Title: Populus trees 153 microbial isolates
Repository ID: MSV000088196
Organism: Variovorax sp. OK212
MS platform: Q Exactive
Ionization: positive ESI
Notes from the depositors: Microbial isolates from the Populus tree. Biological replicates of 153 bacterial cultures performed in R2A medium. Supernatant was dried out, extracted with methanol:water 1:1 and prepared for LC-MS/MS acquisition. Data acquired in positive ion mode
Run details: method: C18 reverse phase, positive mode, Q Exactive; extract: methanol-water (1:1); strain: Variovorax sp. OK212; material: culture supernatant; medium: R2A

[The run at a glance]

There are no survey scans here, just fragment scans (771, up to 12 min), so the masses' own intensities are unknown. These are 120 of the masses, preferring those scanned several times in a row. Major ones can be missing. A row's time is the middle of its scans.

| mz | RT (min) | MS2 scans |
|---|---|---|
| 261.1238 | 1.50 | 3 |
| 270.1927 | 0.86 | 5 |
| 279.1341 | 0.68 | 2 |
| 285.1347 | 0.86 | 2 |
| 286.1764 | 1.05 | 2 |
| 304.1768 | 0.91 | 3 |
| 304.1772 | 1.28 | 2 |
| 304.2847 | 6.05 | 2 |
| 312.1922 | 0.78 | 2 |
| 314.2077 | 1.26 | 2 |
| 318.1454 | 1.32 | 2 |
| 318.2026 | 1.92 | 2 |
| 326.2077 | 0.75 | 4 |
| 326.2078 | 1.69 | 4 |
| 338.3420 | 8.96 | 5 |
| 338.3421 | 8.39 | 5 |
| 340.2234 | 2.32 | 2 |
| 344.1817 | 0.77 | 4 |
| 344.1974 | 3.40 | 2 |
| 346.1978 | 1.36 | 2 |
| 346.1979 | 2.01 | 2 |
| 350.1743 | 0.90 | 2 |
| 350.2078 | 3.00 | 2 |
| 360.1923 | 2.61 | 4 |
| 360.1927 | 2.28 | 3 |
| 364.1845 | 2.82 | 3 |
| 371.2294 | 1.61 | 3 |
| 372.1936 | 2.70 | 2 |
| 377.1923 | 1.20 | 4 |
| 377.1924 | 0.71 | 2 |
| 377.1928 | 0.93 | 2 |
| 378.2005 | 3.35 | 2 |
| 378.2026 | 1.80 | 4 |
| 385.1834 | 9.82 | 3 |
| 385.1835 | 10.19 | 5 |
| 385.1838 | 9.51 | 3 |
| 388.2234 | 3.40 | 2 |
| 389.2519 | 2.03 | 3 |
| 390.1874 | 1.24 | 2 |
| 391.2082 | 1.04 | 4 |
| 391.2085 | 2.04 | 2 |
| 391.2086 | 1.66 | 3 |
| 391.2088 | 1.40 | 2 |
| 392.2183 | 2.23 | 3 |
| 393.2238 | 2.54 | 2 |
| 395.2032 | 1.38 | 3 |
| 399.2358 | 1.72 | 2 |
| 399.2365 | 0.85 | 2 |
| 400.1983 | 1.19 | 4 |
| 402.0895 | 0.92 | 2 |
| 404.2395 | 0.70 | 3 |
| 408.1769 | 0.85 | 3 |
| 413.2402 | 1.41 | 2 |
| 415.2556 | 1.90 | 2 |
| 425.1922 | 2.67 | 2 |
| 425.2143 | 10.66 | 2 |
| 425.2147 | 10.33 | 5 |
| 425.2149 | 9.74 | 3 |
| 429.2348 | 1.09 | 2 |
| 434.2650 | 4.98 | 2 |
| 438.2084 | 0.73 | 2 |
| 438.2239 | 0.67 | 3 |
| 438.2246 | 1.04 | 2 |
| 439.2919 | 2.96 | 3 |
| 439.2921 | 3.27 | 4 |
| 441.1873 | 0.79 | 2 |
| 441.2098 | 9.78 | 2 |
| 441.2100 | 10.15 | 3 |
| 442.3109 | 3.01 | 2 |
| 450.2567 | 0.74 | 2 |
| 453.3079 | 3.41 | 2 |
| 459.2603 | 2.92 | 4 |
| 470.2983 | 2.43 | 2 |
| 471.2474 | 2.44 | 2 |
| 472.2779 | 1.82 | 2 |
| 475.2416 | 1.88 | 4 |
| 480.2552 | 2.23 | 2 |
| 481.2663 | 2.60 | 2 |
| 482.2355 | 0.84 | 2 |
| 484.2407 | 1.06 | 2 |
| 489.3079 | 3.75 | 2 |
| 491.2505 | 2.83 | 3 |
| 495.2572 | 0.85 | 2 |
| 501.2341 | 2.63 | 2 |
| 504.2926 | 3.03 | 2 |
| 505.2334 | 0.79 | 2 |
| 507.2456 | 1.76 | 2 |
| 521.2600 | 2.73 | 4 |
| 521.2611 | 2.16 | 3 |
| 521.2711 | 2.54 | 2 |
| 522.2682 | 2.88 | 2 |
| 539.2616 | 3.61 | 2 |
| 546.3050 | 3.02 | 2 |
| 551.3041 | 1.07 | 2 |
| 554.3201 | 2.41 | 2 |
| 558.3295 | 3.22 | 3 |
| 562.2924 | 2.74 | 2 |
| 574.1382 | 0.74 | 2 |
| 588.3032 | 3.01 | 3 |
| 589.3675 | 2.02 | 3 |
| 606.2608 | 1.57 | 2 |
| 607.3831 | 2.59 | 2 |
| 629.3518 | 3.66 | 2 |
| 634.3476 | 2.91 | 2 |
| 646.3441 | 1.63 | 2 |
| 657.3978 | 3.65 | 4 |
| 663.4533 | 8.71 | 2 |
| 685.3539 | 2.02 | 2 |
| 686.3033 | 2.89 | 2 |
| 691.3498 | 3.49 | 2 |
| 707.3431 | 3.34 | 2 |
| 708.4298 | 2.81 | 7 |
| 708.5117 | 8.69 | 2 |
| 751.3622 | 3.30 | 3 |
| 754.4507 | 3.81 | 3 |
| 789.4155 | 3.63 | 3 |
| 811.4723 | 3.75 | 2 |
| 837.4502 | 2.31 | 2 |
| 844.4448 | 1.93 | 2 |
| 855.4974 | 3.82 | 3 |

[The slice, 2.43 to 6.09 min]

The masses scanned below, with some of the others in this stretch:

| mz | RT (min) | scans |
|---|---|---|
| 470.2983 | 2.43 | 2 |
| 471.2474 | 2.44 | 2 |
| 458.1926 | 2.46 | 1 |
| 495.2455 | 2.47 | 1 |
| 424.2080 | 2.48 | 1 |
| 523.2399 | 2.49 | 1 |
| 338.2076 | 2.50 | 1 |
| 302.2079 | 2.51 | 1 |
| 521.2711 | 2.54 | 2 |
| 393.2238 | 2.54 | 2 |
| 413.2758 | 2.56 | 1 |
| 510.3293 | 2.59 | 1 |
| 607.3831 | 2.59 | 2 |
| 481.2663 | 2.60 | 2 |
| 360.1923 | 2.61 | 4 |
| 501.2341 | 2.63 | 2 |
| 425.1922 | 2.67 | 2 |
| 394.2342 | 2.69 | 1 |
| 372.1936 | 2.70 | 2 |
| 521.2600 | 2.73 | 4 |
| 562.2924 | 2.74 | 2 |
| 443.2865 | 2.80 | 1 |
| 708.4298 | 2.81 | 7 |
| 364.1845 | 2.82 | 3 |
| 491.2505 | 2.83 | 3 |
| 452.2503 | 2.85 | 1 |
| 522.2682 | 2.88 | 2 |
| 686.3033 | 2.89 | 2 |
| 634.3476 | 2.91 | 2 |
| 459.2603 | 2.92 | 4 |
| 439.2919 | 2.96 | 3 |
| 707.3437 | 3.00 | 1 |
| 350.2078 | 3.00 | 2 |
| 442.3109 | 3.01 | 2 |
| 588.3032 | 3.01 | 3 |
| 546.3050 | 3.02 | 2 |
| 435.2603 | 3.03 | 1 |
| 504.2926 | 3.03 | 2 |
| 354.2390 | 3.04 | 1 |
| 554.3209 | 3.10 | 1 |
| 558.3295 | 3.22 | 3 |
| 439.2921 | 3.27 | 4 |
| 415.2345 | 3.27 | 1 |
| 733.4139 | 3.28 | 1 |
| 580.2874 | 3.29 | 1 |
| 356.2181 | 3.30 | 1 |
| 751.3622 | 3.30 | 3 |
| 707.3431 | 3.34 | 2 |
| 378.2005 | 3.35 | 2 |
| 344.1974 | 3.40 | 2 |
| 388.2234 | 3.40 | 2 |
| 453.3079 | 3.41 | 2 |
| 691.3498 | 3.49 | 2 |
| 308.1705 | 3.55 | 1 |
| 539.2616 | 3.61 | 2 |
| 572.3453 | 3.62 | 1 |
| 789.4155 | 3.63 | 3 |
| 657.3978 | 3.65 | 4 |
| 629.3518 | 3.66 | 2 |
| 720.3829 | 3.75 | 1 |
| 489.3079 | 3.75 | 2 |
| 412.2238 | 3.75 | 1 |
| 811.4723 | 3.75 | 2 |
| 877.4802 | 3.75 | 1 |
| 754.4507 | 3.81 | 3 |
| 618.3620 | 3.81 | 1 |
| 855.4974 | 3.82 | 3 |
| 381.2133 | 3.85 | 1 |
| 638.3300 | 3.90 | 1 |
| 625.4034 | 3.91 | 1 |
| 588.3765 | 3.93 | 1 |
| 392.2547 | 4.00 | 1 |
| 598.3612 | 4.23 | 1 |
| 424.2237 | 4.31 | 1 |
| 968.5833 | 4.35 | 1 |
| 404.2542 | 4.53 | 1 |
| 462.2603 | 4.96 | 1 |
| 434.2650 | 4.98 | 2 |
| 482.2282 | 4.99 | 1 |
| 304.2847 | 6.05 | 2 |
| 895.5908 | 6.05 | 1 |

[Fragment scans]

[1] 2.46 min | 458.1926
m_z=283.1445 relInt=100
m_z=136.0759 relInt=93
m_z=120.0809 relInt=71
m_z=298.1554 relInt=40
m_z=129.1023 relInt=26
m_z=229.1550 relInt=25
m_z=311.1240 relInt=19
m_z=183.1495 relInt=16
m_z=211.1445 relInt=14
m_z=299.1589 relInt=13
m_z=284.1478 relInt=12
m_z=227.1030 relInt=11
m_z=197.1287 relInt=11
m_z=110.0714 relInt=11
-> Likely formula C23H27N3O7 ([M+H]+, ion C23H28N3O7+).
Peak formulas, by exact mass: 110.0714 C5H8N3+; 136.0759 C8H10NO+; 183.1495 C10H19N2O+; 197.1287 C10H17N2O2+; 211.1445 C11H19N2O2+; 227.1030 C10H15N2O4+; 229.1550 C11H21N2O3+; 283.1445 C17H19N2O2+; 298.1554 C17H20N3O2+; 311.1240 C14H19N2O6+
Candidates for C23H27N3O7 [M+H]+, with the chance of each: Phe-Tyr-Glu, NC(Cc1ccccc1)C(=O)NC(Cc1ccc(O)cc1)C(=O)NC(CCC(=O)O)C(=O)O 0.44; Tyr-Phe-Glu, NC(Cc1ccc(O)cc1)C(=O)NC(Cc1ccccc1)C(=O)NC(CCC(=O)O)C(=O)O 0.05; none of these 0.51

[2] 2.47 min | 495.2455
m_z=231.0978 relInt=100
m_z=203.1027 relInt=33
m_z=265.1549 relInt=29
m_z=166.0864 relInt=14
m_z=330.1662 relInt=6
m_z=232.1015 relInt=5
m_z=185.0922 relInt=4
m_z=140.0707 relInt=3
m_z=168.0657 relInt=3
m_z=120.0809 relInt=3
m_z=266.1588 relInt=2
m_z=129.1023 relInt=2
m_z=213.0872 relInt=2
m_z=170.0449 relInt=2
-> Likely formula C23H34N4O8 ([M+H]+, ion C23H35N4O8+).
Peak formulas, by exact mass: 166.0864 C9H12NO2+; 203.1027 C8H15N2O4+; 231.0978 C9H15N2O5+; 265.1549 C14H21N2O3+; 330.1662 C14H24N3O6+
Candidates for C23H34N4O8 [M+H]+, with the chance of each: CC(C)C(NC(=O)C(CCC(=O)O)NC(=O)C(N)C(C)O)C(=O)NC(Cc1ccccc1)C(=O)O (in silico) 0.17; none of these 0.83

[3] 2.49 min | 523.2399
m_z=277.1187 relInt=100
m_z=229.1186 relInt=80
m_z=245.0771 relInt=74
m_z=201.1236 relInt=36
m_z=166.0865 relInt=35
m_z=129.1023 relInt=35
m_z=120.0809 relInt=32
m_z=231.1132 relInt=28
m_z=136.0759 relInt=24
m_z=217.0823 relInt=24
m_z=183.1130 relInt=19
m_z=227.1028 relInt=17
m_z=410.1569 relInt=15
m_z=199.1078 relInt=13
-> Likely formula C24H34N4O9 ([M+H]+, ion C24H35N4O9+).
Peak formulas, by exact mass: 136.0759 C8H10NO+; 166.0865 C9H12NO2+; 183.1130 C9H15N2O2+; 199.1078 C9H15N2O3+; 201.1236 C9H17N2O3+; 217.0823 C8H13N2O5+; 227.1028 C10H15N2O4+; 229.1186 C10H17N2O4+; 231.1132 C13H15N2O2+; 245.0771 C9H13N2O6+; 277.1187 C14H17N2O4+; 410.1569 C18H24N3O8+

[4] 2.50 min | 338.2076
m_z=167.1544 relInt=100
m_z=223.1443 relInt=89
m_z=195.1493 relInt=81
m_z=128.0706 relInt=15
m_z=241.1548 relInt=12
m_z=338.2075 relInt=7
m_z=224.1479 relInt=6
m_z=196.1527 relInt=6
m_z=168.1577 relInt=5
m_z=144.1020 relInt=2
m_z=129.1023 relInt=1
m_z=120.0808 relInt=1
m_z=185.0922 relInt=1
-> Likely formula C17H27N3O4 ([M+H]+, ion C17H28N3O4+). Class: Carboxylic acids and derivatives.
Peak formulas, by exact mass: 128.0706 C6H10NO2+; 167.1544 C10H19N2+; 195.1493 C11H19N2O+; 223.1443 C12H19N2O2+; 241.1548 C12H21N2O3+ loss of C5H7NO; 338.2075 precursor

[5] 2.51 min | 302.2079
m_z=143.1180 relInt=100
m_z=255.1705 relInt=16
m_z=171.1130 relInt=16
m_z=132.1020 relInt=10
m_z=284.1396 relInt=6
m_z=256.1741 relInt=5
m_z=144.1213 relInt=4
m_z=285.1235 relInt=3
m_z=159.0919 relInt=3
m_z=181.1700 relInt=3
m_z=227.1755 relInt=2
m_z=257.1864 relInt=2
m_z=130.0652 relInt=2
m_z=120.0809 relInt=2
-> Likely formula C14H27N3O4 ([M+H]+, ion C14H28N3O4+).
Peak formulas, by exact mass: 132.1020 C6H14NO2+; 143.1180 C7H15N2O+; 171.1130 C8H15N2O2+; 255.1705 C13H23N2O3+ loss of CH5NO
Candidates for C14H27N3O4 [M+H]+, with the chance of each: Gly-Leu-Leu, CC(C)CC(NC(=O)C(CC(C)C)NC(=O)CN)C(=O)O 0.07; Gly-Leu-Ile, CCC(C)C(NC(=O)C(CC(C)C)NC(=O)CN)C(=O)O 0.06; CC(C)CC(N)C(=O)NCC(=O)NC(CC(C)C)C(=O)O 0.05; none of these 0.82

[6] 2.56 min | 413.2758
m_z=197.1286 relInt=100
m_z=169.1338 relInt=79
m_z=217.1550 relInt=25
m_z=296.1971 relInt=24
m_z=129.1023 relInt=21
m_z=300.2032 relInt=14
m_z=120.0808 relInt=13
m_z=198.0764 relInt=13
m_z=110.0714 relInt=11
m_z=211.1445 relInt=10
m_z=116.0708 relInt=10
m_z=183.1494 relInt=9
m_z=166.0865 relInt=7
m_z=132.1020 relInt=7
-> Likely formula C20H36N4O5 ([M+H]+, ion C20H37N4O5+). Class: Polypeptides.
Peak formulas, by exact mass: 110.0714 C5H8N3+; 116.0708 C5H10NO2+; 132.1020 C6H14NO2+; 166.0865 C9H12NO2+; 169.1338 C9H17N2O+; 183.1494 C10H19N2O+; 197.1286 C10H17N2O2+; 198.0764 C9H12NO4+; 211.1445 C11H19N2O2+; 217.1550 C10H21N2O3+; 296.1971 C15H26N3O3+

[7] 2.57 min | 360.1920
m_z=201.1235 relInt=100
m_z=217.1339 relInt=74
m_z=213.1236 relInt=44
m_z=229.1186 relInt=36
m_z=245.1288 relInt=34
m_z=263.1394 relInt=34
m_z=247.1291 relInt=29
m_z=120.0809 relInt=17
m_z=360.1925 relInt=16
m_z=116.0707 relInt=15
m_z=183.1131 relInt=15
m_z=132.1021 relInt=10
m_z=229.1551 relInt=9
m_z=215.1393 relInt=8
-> Likely formula C19H25N3O4 ([M+H]+, ion C19H26N3O4+).
Peak formulas, by exact mass: 116.0707 C5H10NO2+; 132.1021 C6H14NO2+; 183.1131 C9H15N2O2+; 201.1235 C9H17N2O3+; 213.1236 C10H17N2O3+; 215.1393 C10H19N2O3+; 217.1339 C13H17N2O+; 229.1186 C10H17N2O4+; 229.1551 C11H21N2O3+; 245.1288 C14H17N2O2+; 263.1394 C14H19N2O3+ loss of C5H7NO; 360.1925 precursor
Candidates for C19H25N3O4 [M+H]+, with the chance of each: Pro-Phe-Pro, O=C(NC(Cc1ccccc1)C(=O)N1CCCC1C(=O)O)C1CCCN1 0.46; Phe-Pro-Pro, NC(Cc1ccccc1)C(=O)N1CCCC1C(=O)N1CCCC1C(=O)O 0.19; none of these 0.35

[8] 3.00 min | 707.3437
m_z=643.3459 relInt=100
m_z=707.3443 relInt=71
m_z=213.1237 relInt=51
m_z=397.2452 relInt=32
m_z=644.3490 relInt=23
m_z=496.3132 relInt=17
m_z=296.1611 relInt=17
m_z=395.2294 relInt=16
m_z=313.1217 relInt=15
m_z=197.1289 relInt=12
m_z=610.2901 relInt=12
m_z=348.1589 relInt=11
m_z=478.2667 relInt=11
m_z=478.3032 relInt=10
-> Not annotated.

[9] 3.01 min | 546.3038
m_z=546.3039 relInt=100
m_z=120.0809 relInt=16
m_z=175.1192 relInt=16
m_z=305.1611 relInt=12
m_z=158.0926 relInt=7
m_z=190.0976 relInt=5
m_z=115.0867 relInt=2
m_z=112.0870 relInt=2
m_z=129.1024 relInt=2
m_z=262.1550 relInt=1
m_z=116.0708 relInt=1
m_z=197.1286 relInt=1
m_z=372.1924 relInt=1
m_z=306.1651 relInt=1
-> Ion formula probably C26H40N7O6+. This ion alone may not settle the call.
Peak formulas, by exact mass: 112.0870 C5H10N3+; 115.0867 C5H11N2O+; 116.0708 C5H10NO2+; 158.0926 C6H12N3O2+; 175.1192 C6H15N4O2+; 190.0976 C10H12N3O+; 197.1286 C10H17N2O2+; 262.1550 C14H20N3O2+; 305.1611 C15H21N4O3+; 372.1924 C20H26N3O4+; 546.3039 precursor

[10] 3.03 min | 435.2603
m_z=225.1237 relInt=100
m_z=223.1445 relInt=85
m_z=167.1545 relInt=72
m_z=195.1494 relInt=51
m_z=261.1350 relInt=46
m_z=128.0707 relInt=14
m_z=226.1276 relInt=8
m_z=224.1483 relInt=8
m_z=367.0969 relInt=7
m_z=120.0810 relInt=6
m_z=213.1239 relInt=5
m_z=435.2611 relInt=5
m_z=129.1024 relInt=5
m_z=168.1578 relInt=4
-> Likely formula C22H34N4O5 ([M+H]+, ion C22H35N4O5+).
Peak formulas, by exact mass: 128.0707 C6H10NO2+; 167.1545 C10H19N2+; 195.1494 C11H19N2O+; 213.1239 C10H17N2O3+; 223.1445 C12H19N2O2+; 225.1237 C11H17N2O3+; 261.1350 C13H17N4O2+; 435.2611 precursor

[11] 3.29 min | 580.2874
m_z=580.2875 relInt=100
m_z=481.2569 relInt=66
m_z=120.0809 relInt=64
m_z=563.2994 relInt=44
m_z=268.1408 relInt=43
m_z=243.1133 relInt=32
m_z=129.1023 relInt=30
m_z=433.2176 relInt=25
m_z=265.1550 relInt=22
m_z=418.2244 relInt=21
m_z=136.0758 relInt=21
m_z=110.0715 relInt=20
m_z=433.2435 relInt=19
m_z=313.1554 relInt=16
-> Likely formula C29H37N7O6 ([M+H]+, ion C29H38N7O6+). A better scan would help confirm this.
Peak formulas, by exact mass: 110.0715 C5H8N3+; 136.0758 C8H10NO+; 243.1133 C14H15N2O2+; 265.1550 C14H21N2O3+; 268.1408 C11H18N5O3+; 313.1554 C18H21N2O3+; 481.2569 C25H33N6O4+ loss of C4H5NO2; 580.2875 precursor
Candidates for C29H37N7O6 [M+H]+, with the chance of each: N=C(N)NCCCC(NC(=O)C1CCC(=O)N1)C(=O)NC(Cc1ccccc1)C(=O)NC(Cc1ccccc1)C(=O)O (in silico) 0.20; none of these 0.80

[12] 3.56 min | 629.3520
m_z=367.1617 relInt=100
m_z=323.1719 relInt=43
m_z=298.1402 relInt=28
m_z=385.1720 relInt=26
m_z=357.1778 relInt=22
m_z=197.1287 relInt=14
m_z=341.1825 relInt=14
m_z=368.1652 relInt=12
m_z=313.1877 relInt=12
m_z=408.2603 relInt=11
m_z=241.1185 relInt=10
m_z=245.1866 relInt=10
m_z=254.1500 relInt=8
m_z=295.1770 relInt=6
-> Ion formula probably C28H49N6O10+.
Peak formulas, by exact mass: 197.1287 C10H17N2O2+; 241.1185 C11H17N2O4+; 245.1866 C12H25N2O3+; 254.1500 C12H20N3O3+; 295.1770 C14H23N4O3+; 298.1402 C13H20N3O5+; 313.1877 C14H25N4O4+; 323.1719 C15H23N4O4+; 341.1825 C15H25N4O5+; 357.1778 C15H25N4O6+; 367.1617 C16H23N4O6+; 385.1720 C16H25N4O7+

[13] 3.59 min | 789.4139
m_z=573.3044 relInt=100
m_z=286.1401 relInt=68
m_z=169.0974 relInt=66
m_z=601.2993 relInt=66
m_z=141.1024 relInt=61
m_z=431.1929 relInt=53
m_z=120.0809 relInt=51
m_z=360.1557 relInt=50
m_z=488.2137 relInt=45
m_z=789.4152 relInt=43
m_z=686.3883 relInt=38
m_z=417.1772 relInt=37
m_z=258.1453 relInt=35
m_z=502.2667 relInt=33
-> Ion formula probably C37H57N8O11+.
Peak formulas, by exact mass: 141.1024 C7H13N2O+; 169.0974 C8H13N2O2+; 258.1453 C11H20N3O4+; 286.1401 C12H20N3O5+; 686.3883 C34H52N7O8+; 789.4152 precursor

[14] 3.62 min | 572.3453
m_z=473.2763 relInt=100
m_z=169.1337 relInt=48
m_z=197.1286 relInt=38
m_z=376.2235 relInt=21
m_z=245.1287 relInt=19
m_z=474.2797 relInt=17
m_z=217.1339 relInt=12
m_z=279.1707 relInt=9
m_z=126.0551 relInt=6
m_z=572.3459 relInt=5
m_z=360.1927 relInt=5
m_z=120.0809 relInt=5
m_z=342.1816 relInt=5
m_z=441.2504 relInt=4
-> [M+H]+ of C30H45N5O6; a weak lead is CC(C)CC(NC(=O)C(Cc1ccccc1)NC(=O)C1CCCN1C(=O)C1CCCN1C(=O)C(N)C(C)C)C(=O)O or something close to it. Class: Polypeptides.
Peak formulas, by exact mass: 126.0551 C6H8NO2+; 169.1337 C9H17N2O+; 197.1286 C10H17N2O2+; 217.1339 C13H17N2O+; 245.1287 C14H17N2O2+; 279.1707 C15H23N2O3+; 342.1816 C19H24N3O3+; 360.1927 C19H26N3O4+; 376.2235 C20H30N3O4+; 473.2763 C25H37N4O5+ loss of C5H9NO; 572.3459 precursor

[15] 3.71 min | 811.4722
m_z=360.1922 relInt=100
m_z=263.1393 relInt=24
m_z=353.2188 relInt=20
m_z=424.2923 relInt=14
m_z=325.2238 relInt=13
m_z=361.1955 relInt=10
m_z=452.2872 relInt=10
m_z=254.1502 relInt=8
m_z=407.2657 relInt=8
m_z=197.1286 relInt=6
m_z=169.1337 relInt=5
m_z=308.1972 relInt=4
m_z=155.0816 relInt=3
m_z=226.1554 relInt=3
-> Ion formula probably C41H63N8O9+.
Peak formulas, by exact mass: 169.1337 C9H17N2O+; 197.1286 C10H17N2O2+; 254.1502 C12H20N3O3+; 263.1393 C14H19N2O3+; 308.1972 C16H26N3O3+; 325.2238 C16H29N4O3+

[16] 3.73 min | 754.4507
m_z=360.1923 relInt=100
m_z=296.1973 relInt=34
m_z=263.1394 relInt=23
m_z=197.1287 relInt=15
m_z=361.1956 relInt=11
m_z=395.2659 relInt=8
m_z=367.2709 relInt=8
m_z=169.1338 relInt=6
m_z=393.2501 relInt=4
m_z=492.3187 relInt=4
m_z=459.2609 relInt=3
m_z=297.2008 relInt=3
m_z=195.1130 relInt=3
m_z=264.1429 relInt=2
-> Likely formula C39H59N7O8 ([M+H]+, ion C39H60N7O8+). Class: Polypeptides.
Peak formulas, by exact mass: 169.1338 C9H17N2O+; 197.1287 C10H17N2O2+; 263.1394 C14H19N2O3+; 296.1973 C15H26N3O3+; 367.2709 C19H35N4O3+
Candidates for C39H59N7O8 [M+H]+, with the chance of each: CC(C)C(N)C(=O)N1CCCC1C(=O)NC(C(=O)NC(C(=O)N1CCCC1C(=O)N1CCCC1C(=O)NC(Cc1ccccc1)C(=O)O)C(C)C)C(C)C (in silico) 0.12; none of these 0.88

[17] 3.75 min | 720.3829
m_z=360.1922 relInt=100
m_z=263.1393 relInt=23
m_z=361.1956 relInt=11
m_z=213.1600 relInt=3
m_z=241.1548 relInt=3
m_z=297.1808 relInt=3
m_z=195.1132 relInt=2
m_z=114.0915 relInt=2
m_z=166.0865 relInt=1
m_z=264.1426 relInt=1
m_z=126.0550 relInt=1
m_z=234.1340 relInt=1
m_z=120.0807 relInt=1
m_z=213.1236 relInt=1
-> Ion formula probably C35H54N5O11+.
Peak formulas, by exact mass: 263.1393 C14H19N2O3+; 360.1922 C19H26N3O4+

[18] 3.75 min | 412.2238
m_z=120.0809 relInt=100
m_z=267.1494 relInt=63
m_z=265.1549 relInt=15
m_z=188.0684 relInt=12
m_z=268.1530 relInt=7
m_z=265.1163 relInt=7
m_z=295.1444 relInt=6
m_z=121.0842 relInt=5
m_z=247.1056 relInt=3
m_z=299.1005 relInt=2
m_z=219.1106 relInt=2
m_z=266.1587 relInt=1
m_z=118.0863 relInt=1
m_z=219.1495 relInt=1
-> Likely Phe-Phe-Val, CC(C)C(NC(=O)C(Cc1ccccc1)NC(=O)C(N)Cc1ccccc1)C(=O)O or a close isomer (C23H29N3O4, [M+H]+). Class: Carboxylic acids and derivatives.
Peak formulas, by exact mass: 265.1549 C14H21N2O3+; 267.1494 C17H19N2O+; 295.1444 C18H19N2O2+

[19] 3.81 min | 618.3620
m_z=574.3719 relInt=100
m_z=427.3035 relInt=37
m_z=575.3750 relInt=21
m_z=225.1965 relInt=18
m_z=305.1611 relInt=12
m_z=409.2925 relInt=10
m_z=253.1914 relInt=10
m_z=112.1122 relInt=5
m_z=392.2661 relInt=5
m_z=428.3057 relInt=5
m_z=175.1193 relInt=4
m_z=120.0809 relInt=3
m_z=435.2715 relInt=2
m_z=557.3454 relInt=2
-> Likely formula C30H47N7O7 ([M+H]+, ion C30H48N7O7+).
Peak formulas, by exact mass: 112.1122 C7H14N+; 175.1193 C6H15N4O2+; 225.1965 C13H25N2O+; 253.1914 C14H25N2O2+; 305.1611 C15H21N4O3+; 427.3035 C20H39N6O4+; 574.3719 C29H48N7O5+ loss of CO2

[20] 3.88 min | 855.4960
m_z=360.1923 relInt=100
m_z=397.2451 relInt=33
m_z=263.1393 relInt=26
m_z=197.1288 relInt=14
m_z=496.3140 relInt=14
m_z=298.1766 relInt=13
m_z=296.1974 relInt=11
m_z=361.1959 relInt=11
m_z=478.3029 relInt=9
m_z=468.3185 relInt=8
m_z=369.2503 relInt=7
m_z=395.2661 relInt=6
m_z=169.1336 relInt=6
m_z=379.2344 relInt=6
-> [M+H]+ of C43H66N8O10; a weak lead is CC(C)C(NC(=O)C(NC(=O)C1CCCN1C(=O)C(N)C(C)O)C(C)C)C(=O)NC(C(=O)N1CCCC1C(=O)N1CCCC1C(=O)NC(Cc1ccccc1)C(=O)O)C(C)C or something close to it. Class: Polypeptides.
Peak formulas, by exact mass: 169.1336 C9H17N2O+; 197.1288 C10H17N2O2+; 263.1393 C14H19N2O3+; 296.1974 C15H26N3O3+

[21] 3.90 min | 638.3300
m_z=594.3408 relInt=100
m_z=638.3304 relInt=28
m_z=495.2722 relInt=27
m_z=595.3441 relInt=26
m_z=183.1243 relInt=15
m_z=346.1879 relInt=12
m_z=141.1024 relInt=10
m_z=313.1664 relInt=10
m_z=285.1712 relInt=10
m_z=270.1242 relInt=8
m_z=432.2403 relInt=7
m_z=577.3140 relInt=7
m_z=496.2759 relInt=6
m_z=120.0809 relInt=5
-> Ion formula probably C32H44N7O7+.
Peak formulas, by exact mass: 141.1024 C7H13N2O+; 183.1243 C8H15N4O+; 270.1242 C15H16N3O2+; 285.1712 C16H21N4O+; 313.1664 C17H21N4O2+; 346.1879 C17H24N5O3+; 432.2403 C25H30N5O2+; 495.2722 C26H35N6O4+; 577.3140 C31H41N6O5+ loss of CH3NO2; 594.3408 C31H44N7O5+ loss of CO2; 638.3304 precursor

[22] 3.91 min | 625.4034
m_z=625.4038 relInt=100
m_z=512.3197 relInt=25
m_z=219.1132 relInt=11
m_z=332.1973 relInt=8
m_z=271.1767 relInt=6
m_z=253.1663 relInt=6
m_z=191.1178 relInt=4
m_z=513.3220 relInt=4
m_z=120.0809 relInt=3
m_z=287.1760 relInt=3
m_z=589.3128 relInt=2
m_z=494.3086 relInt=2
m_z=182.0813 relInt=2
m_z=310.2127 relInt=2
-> No confident match or formula.

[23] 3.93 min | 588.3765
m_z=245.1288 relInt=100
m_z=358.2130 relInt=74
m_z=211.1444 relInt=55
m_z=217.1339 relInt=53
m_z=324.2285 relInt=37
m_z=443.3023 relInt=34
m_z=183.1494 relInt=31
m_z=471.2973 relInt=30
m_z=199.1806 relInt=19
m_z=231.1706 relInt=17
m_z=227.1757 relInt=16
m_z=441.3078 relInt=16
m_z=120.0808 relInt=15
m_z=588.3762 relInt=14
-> Likely formula C31H49N5O6 ([M+H]+, ion C31H50N5O6+).
Peak formulas, by exact mass: 183.1494 C10H19N2O+; 199.1806 C11H23N2O+; 211.1444 C11H19N2O2+; 217.1339 C13H17N2O+; 227.1757 C12H23N2O2+; 231.1706 C11H23N2O3+; 245.1288 C14H17N2O2+; 324.2285 C17H30N3O3+; 358.2130 C20H28N3O3+; 441.3078 C22H41N4O5+; 443.3023 C25H39N4O3+; 471.2973 C26H39N4O4+; 588.3762 precursor
Candidates for C31H49N5O6 [M+H]+, with the chance of each: CCC(C)C(NC(=O)C(NC(=O)C1CCCN1C(=O)C(N)Cc1ccccc1)C(C)CC)C(=O)NC(C(=O)O)C(C)C 0.15; CCC(C)C(NC(=O)C1CCCN1C(=O)C(N)Cc1ccccc1)C(=O)NC(CC(C)C)C(=O)NC(C(=O)O)C(C)C 0.04; none of these 0.81

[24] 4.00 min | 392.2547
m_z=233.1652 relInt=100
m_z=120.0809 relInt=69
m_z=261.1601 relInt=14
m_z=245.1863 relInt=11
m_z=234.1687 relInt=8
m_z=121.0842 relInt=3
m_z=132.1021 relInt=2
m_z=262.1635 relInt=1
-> [M+H]+ of C21H33N3O4; a weak lead is Phe-Leu-Leu, CC(C)CC(NC(=O)C(CC(C)C)NC(=O)C(N)Cc1ccccc1)C(=O)O or something close to it. Class: Polypeptides.
Peak formulas, by exact mass: 233.1652 C14H21N2O+; 245.1863 C12H25N2O3+; 261.1601 C15H21N2O2+
Candidates for C21H33N3O4 [M+H]+, with the chance of each: Phe-Leu-Leu, CC(C)CC(NC(=O)C(CC(C)C)NC(=O)C(N)Cc1ccccc1)C(=O)O 0.34; Phe-Leu-Ile, CCC(C)C(NC(=O)C(CC(C)C)NC(=O)C(N)Cc1ccccc1)C(=O)O 0.14; Phe-Ile-Leu, CCC(C)C(NC(=O)C(N)Cc1ccccc1)C(=O)NC(CC(C)C)C(=O)O 0.08; Phe-Ile-Ile, CCC(C)C(NC(=O)C(NC(=O)C(N)Cc1ccccc1)C(C)CC)C(=O)O 0.05; none of these 0.39

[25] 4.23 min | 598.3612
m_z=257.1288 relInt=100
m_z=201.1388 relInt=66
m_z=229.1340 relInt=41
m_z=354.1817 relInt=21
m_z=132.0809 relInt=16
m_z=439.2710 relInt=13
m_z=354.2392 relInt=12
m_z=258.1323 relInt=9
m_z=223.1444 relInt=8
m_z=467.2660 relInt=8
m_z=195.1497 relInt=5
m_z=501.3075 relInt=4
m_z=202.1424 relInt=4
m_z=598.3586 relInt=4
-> Likely formula C32H47N5O6 ([M+H]+, ion C32H48N5O6+). Class: Carboxylic acids and derivatives.
Peak formulas, by exact mass: 132.0809 C9H10N+; 195.1497 C11H19N2O+; 201.1388 C13H17N2+; 223.1444 C12H19N2O2+; 229.1340 C14H17N2O+; 257.1288 C15H17N2O2+; 354.1817 C20H24N3O3+; 354.2392 C18H32N3O4+; 439.2710 C25H35N4O3+; 467.2660 C26H35N4O4+; 501.3075 C27H41N4O5+ loss of C5H7NO; 598.3586 precursor

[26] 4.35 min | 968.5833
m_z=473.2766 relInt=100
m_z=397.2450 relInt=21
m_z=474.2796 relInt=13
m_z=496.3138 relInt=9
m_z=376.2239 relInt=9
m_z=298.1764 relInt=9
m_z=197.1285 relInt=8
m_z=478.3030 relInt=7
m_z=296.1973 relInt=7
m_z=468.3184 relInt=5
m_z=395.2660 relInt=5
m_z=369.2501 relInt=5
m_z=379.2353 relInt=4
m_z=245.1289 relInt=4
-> [M+H]+ of C49H77N9O11; a weak lead is CC(C)CC(NC(=O)C(Cc1ccccc1)NC(=O)C1CCCN1C(=O)C1CCCN1C(=O)C(NC(=O)C(NC(=O)C(NC(=O)C1CCCN1C(=O)C(N)C(C)O)C(C)C)C(C)C)C(C)C)C(=O)O or something close to it. Class: Polypeptides.
Peak formulas, by exact mass: 197.1285 C10H17N2O2+; 296.1973 C15H26N3O3+; 298.1764 C14H24N3O4+
Candidates for C49H77N9O11 [M+H]+, with the chance of each: CC(C)CC(NC(=O)C(Cc1ccccc1)NC(=O)C1CCCN1C(=O)C1CCCN1C(=O)C(NC(=O)C(NC(=O)C(NC(=O)C1CCCN1C(=O)C(N)C(C)O)C(C)C)C(C)C)C(C)C)C(=O)O 0.38; none of these 0.62

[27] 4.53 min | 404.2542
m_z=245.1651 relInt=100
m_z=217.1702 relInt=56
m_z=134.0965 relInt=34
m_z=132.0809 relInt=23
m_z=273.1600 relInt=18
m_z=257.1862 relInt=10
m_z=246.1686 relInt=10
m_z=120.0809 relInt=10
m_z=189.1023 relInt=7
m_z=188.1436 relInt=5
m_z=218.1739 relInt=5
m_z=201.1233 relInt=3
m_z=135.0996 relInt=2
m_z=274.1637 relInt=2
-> Likely formula C22H33N3O4 ([M+H]+, ion C22H34N3O4+). Class: Carboxylic acids and derivatives.
Peak formulas, by exact mass: 132.0809 C9H10N+; 134.0965 C9H12N+; 188.1436 C13H18N+; 189.1023 C11H13N2O+; 217.1702 C14H21N2+; 245.1651 C15H21N2O+; 257.1862 C13H25N2O3+; 273.1600 C16H21N2O2+

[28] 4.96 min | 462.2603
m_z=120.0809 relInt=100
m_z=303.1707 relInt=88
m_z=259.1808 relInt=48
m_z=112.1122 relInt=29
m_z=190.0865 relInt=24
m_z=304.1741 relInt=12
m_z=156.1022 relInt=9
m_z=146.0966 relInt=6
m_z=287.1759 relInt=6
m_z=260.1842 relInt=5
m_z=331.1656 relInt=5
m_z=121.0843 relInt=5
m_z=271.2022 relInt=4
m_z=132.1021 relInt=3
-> Likely formula C24H35N3O6 ([M+H]+, ion C24H36N3O6+). Class: Carboxylic acids and derivatives.
Peak formulas, by exact mass: 112.1122 C7H14N+; 146.0966 C10H12N+; 156.1022 C8H14NO2+; 190.0865 C11H12NO2+; 259.1808 C16H23N2O+; 287.1759 C17H23N2O2+; 303.1707 C17H23N2O3+; 331.1656 C18H23N2O4+

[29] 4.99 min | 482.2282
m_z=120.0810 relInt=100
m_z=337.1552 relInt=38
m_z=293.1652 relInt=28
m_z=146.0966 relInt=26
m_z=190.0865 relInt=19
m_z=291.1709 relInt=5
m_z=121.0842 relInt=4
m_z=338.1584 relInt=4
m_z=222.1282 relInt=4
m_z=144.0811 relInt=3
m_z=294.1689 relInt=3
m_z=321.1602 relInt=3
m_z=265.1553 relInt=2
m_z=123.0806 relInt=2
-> Likely formula C26H31N3O6 ([M+H]+, ion C26H32N3O6+).
Peak formulas, by exact mass: 146.0966 C10H12N+; 190.0865 C11H12NO2+; 291.1709 C16H23N2O3+; 293.1652 C19H21N2O+; 337.1552 C20H21N2O3+

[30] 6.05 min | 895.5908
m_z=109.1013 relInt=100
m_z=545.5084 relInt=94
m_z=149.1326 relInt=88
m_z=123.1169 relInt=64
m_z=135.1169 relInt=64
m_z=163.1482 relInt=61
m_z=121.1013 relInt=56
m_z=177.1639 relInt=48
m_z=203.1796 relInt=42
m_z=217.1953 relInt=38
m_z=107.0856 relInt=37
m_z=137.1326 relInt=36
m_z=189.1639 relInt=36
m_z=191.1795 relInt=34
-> Fragments with one fitting formula: 163.1482 C12H19+, 149.1326 C11H17+, 137.1326 C10H17+, 135.1169 C10H15+, 123.1169 C9H15+, 121.1013 C9H13+, 109.1013 C8H13+, 107.0856 C8H11+.

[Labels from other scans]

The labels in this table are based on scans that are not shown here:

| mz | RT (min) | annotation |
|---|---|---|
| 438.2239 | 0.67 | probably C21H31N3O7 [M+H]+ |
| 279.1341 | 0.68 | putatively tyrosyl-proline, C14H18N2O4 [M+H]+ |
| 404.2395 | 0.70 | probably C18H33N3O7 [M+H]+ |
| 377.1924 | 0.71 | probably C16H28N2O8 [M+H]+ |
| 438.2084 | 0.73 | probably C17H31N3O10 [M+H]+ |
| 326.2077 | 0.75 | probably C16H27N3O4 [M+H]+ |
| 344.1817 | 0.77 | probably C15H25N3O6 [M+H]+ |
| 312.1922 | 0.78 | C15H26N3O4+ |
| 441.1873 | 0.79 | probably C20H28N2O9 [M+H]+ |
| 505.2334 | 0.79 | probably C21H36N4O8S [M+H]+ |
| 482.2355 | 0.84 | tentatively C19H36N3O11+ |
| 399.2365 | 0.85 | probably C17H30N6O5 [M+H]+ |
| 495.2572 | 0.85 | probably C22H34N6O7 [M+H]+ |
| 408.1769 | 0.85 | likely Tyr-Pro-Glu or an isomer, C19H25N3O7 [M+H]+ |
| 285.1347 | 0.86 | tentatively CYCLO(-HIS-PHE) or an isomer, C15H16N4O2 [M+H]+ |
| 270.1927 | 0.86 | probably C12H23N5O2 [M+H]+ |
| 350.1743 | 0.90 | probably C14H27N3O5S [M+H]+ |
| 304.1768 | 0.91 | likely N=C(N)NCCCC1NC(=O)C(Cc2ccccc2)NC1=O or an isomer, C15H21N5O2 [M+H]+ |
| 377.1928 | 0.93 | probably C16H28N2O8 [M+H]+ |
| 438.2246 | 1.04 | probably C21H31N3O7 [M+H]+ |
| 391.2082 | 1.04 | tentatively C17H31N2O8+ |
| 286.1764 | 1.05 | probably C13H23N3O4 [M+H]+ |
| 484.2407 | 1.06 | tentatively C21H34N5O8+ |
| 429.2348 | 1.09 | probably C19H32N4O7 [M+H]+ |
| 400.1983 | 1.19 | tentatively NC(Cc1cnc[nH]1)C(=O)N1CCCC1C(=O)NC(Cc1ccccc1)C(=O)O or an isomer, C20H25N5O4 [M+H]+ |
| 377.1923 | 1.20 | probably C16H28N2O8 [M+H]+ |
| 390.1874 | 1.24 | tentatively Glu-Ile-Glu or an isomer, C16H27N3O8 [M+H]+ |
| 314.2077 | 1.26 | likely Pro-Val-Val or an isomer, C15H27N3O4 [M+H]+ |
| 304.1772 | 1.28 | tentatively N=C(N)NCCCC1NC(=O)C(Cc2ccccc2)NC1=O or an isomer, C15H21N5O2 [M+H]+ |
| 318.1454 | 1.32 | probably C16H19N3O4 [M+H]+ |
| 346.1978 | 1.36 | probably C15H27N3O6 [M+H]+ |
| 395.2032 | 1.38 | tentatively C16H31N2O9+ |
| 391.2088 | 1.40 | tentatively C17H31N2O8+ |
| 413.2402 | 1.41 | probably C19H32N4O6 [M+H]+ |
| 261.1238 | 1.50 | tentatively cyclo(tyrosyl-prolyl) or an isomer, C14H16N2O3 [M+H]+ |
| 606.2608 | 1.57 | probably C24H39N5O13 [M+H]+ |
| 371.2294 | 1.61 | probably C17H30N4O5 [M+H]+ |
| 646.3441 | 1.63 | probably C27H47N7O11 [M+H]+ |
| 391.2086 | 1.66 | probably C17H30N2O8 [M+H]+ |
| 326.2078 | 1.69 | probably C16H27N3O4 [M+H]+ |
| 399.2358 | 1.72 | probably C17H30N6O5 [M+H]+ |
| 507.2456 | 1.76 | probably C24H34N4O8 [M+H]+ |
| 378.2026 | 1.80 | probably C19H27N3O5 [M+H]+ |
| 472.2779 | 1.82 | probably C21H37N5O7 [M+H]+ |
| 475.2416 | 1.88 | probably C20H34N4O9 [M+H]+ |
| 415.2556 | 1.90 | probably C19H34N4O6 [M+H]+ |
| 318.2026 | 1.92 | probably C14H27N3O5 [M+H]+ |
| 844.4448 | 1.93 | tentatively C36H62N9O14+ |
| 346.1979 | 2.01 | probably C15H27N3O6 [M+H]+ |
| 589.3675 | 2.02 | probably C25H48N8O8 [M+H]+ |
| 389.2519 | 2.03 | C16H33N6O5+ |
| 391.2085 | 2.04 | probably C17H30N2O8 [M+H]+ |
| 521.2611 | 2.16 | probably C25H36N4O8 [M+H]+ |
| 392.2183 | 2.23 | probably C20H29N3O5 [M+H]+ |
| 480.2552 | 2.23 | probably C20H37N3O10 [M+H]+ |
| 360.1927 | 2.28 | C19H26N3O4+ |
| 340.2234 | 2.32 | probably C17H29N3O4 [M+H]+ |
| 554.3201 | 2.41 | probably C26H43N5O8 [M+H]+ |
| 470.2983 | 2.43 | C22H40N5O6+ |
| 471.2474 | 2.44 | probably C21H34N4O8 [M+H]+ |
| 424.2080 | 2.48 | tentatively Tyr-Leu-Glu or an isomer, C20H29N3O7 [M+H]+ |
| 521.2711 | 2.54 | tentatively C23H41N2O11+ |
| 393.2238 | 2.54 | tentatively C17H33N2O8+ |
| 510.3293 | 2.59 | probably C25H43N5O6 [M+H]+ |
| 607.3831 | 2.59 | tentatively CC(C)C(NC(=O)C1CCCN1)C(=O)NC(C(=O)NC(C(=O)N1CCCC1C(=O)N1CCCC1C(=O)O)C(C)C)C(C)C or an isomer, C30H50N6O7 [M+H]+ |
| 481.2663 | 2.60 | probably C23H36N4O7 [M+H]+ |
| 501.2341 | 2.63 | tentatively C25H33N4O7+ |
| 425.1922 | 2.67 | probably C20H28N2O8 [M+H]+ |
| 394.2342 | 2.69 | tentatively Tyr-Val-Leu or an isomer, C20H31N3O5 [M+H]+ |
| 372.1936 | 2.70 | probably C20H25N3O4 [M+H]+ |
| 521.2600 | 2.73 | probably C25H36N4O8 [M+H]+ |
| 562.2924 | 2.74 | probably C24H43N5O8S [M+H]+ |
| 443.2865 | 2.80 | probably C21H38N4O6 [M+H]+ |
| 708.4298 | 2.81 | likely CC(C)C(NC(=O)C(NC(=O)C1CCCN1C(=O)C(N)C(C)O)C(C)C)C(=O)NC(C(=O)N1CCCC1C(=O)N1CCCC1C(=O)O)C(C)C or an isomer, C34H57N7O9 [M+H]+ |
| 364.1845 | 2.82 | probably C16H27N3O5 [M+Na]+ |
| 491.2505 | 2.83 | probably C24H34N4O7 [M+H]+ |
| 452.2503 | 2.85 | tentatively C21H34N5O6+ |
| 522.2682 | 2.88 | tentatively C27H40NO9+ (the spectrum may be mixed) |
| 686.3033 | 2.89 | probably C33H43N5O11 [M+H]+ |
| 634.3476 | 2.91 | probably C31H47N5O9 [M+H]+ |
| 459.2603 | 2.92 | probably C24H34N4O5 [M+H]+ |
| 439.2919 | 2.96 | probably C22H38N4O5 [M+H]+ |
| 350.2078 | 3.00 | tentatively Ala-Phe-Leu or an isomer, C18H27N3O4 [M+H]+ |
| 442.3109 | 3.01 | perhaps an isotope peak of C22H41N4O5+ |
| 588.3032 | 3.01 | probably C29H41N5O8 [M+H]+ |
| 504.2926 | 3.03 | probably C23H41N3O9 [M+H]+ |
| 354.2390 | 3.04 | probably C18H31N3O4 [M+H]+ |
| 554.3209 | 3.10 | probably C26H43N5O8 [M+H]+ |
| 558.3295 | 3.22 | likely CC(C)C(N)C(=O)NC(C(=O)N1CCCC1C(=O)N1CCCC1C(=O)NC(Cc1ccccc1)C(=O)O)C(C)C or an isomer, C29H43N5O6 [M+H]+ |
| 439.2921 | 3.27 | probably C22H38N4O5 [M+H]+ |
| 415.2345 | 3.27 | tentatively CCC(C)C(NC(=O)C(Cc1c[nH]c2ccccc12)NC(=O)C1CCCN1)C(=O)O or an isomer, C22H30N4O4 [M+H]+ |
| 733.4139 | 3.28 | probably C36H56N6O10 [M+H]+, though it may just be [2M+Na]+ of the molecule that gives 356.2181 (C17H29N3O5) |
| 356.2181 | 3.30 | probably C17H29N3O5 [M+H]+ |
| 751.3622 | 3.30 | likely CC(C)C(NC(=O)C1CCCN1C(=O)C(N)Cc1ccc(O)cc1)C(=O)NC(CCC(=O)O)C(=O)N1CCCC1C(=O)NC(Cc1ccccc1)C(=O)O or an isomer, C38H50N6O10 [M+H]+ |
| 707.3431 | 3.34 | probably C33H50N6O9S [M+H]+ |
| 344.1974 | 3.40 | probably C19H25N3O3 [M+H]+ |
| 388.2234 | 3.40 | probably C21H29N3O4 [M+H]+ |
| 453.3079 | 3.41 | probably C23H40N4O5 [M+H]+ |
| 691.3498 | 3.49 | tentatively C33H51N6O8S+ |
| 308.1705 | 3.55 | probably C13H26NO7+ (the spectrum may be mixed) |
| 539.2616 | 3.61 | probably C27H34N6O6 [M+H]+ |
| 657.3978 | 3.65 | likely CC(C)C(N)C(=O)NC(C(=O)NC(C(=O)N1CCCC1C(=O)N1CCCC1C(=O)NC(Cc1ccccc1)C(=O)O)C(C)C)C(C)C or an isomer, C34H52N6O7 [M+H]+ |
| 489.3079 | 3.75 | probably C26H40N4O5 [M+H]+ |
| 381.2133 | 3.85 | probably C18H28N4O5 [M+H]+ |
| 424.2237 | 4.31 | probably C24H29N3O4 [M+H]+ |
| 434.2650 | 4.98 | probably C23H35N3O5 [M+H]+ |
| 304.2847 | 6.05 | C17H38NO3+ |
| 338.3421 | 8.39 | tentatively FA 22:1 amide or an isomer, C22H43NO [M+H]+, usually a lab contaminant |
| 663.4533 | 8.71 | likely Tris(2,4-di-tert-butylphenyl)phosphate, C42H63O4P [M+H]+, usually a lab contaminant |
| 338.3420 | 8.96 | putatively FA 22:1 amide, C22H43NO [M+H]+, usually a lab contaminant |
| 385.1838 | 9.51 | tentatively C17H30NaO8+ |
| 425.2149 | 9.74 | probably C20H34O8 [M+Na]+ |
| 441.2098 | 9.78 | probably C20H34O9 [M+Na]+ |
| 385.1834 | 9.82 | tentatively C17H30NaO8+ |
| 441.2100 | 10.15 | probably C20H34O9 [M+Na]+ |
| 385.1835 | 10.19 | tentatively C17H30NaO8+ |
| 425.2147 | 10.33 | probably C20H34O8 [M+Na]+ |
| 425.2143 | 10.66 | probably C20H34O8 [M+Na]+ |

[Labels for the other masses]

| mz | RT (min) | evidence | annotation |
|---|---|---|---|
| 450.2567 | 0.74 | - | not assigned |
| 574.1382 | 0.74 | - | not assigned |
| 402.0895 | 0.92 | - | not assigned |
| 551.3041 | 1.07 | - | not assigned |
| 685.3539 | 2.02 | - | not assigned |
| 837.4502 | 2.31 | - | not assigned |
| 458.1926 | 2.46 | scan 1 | probably C23H27N3O7 [M+H]+ |
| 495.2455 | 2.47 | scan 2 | probably C23H34N4O8 [M+H]+ |
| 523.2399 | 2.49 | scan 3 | probably C24H34N4O9 [M+H]+ |
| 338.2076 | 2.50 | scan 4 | probably C17H27N3O4 [M+H]+ |
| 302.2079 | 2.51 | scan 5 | probably C14H27N3O4 [M+H]+ |
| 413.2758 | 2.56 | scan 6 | probably C20H36N4O5 [M+H]+ |
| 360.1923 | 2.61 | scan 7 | probably C19H25N3O4 [M+H]+ |
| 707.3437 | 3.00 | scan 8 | not assigned |
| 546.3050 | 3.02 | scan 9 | tentatively C26H40N7O6+ |
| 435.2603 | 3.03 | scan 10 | probably C22H34N4O5 [M+H]+ |
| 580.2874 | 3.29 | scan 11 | probably C29H37N7O6 [M+H]+ |
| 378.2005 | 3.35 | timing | probably [M+Na]+ of the molecule that gives 356.2181 (C17H29N3O5) |
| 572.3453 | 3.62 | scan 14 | tentatively CC(C)CC(NC(=O)C(Cc1ccccc1)NC(=O)C1CCCN1C(=O)C1CCCN1C(=O)C(N)C(C)C)C(=O)O or an isomer, C30H45N5O6 [M+H]+ |
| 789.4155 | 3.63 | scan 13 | tentatively C37H57N8O11+ |
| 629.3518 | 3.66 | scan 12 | tentatively C28H49N6O10+ |
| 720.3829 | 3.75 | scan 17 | tentatively C35H54N5O11+ |
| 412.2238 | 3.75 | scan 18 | likely Phe-Phe-Val or an isomer, C23H29N3O4 [M+H]+ |
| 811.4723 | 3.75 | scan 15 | tentatively C41H63N8O9+ |
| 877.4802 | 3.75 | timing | probably [M+Na]+ of the molecule that gives 855.4974 (C43H66N8O10) |
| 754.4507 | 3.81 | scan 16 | probably C39H59N7O8 [M+H]+ |
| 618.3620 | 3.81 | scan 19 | probably C30H47N7O7 [M+H]+ |
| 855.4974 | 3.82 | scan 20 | tentatively CC(C)C(NC(=O)C(NC(=O)C1CCCN1C(=O)C(N)C(C)O)C(C)C)C(=O)NC(C(=O)N1CCCC1C(=O)N1CCCC1C(=O)NC(Cc1ccccc1)C(=O)O)C(C)C or an isomer, C43H66N8O10 [M+H]+ |
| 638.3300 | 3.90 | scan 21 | tentatively C32H44N7O7+ |
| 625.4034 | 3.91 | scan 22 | not assigned |
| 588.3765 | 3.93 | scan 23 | probably C31H49N5O6 [M+H]+ |
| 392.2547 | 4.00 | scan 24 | tentatively Phe-Leu-Leu or an isomer, C21H33N3O4 [M+H]+ |
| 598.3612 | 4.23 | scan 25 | probably C32H47N5O6 [M+H]+ |
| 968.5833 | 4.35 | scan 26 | tentatively CC(C)CC(NC(=O)C(Cc1ccccc1)NC(=O)C1CCCN1C(=O)C1CCCN1C(=O)C(NC(=O)C(NC(=O)C(NC(=O)C1CCCN1C(=O)C(N)C(C)O)C(C)C)C(C)C)C(C)C)C(=O)O or an isomer, C49H77N9O11 [M+H]+ |
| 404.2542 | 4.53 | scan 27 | probably C22H33N3O4 [M+H]+ |
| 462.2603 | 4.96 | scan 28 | probably C24H35N3O6 [M+H]+ |
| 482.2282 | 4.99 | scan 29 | probably C26H31N3O6 [M+H]+ |
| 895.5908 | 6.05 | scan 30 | not assigned |
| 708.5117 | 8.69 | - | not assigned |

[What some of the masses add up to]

- At 3.30 min, 2 masses probably come from one molecule, C17H29N3O5: 356.2181 [M+H]+ and 378.2005 [M+Na]+.
- At 3.82 min, 2 masses probably come from one molecule, tentatively CC(C)C(NC(=O)C(NC(=O)C1CCCN1C(=O)C(N)C(C)O)C(C)C)C(=O)NC(C(=O)N1CCCC1C(=O)N1CCCC1C(=O)NC(Cc1ccccc1)C(=O)O)C(C)C or an isomer (C43H66N8O10): 855.4974 [M+H]+ and 877.4802 [M+Na]+.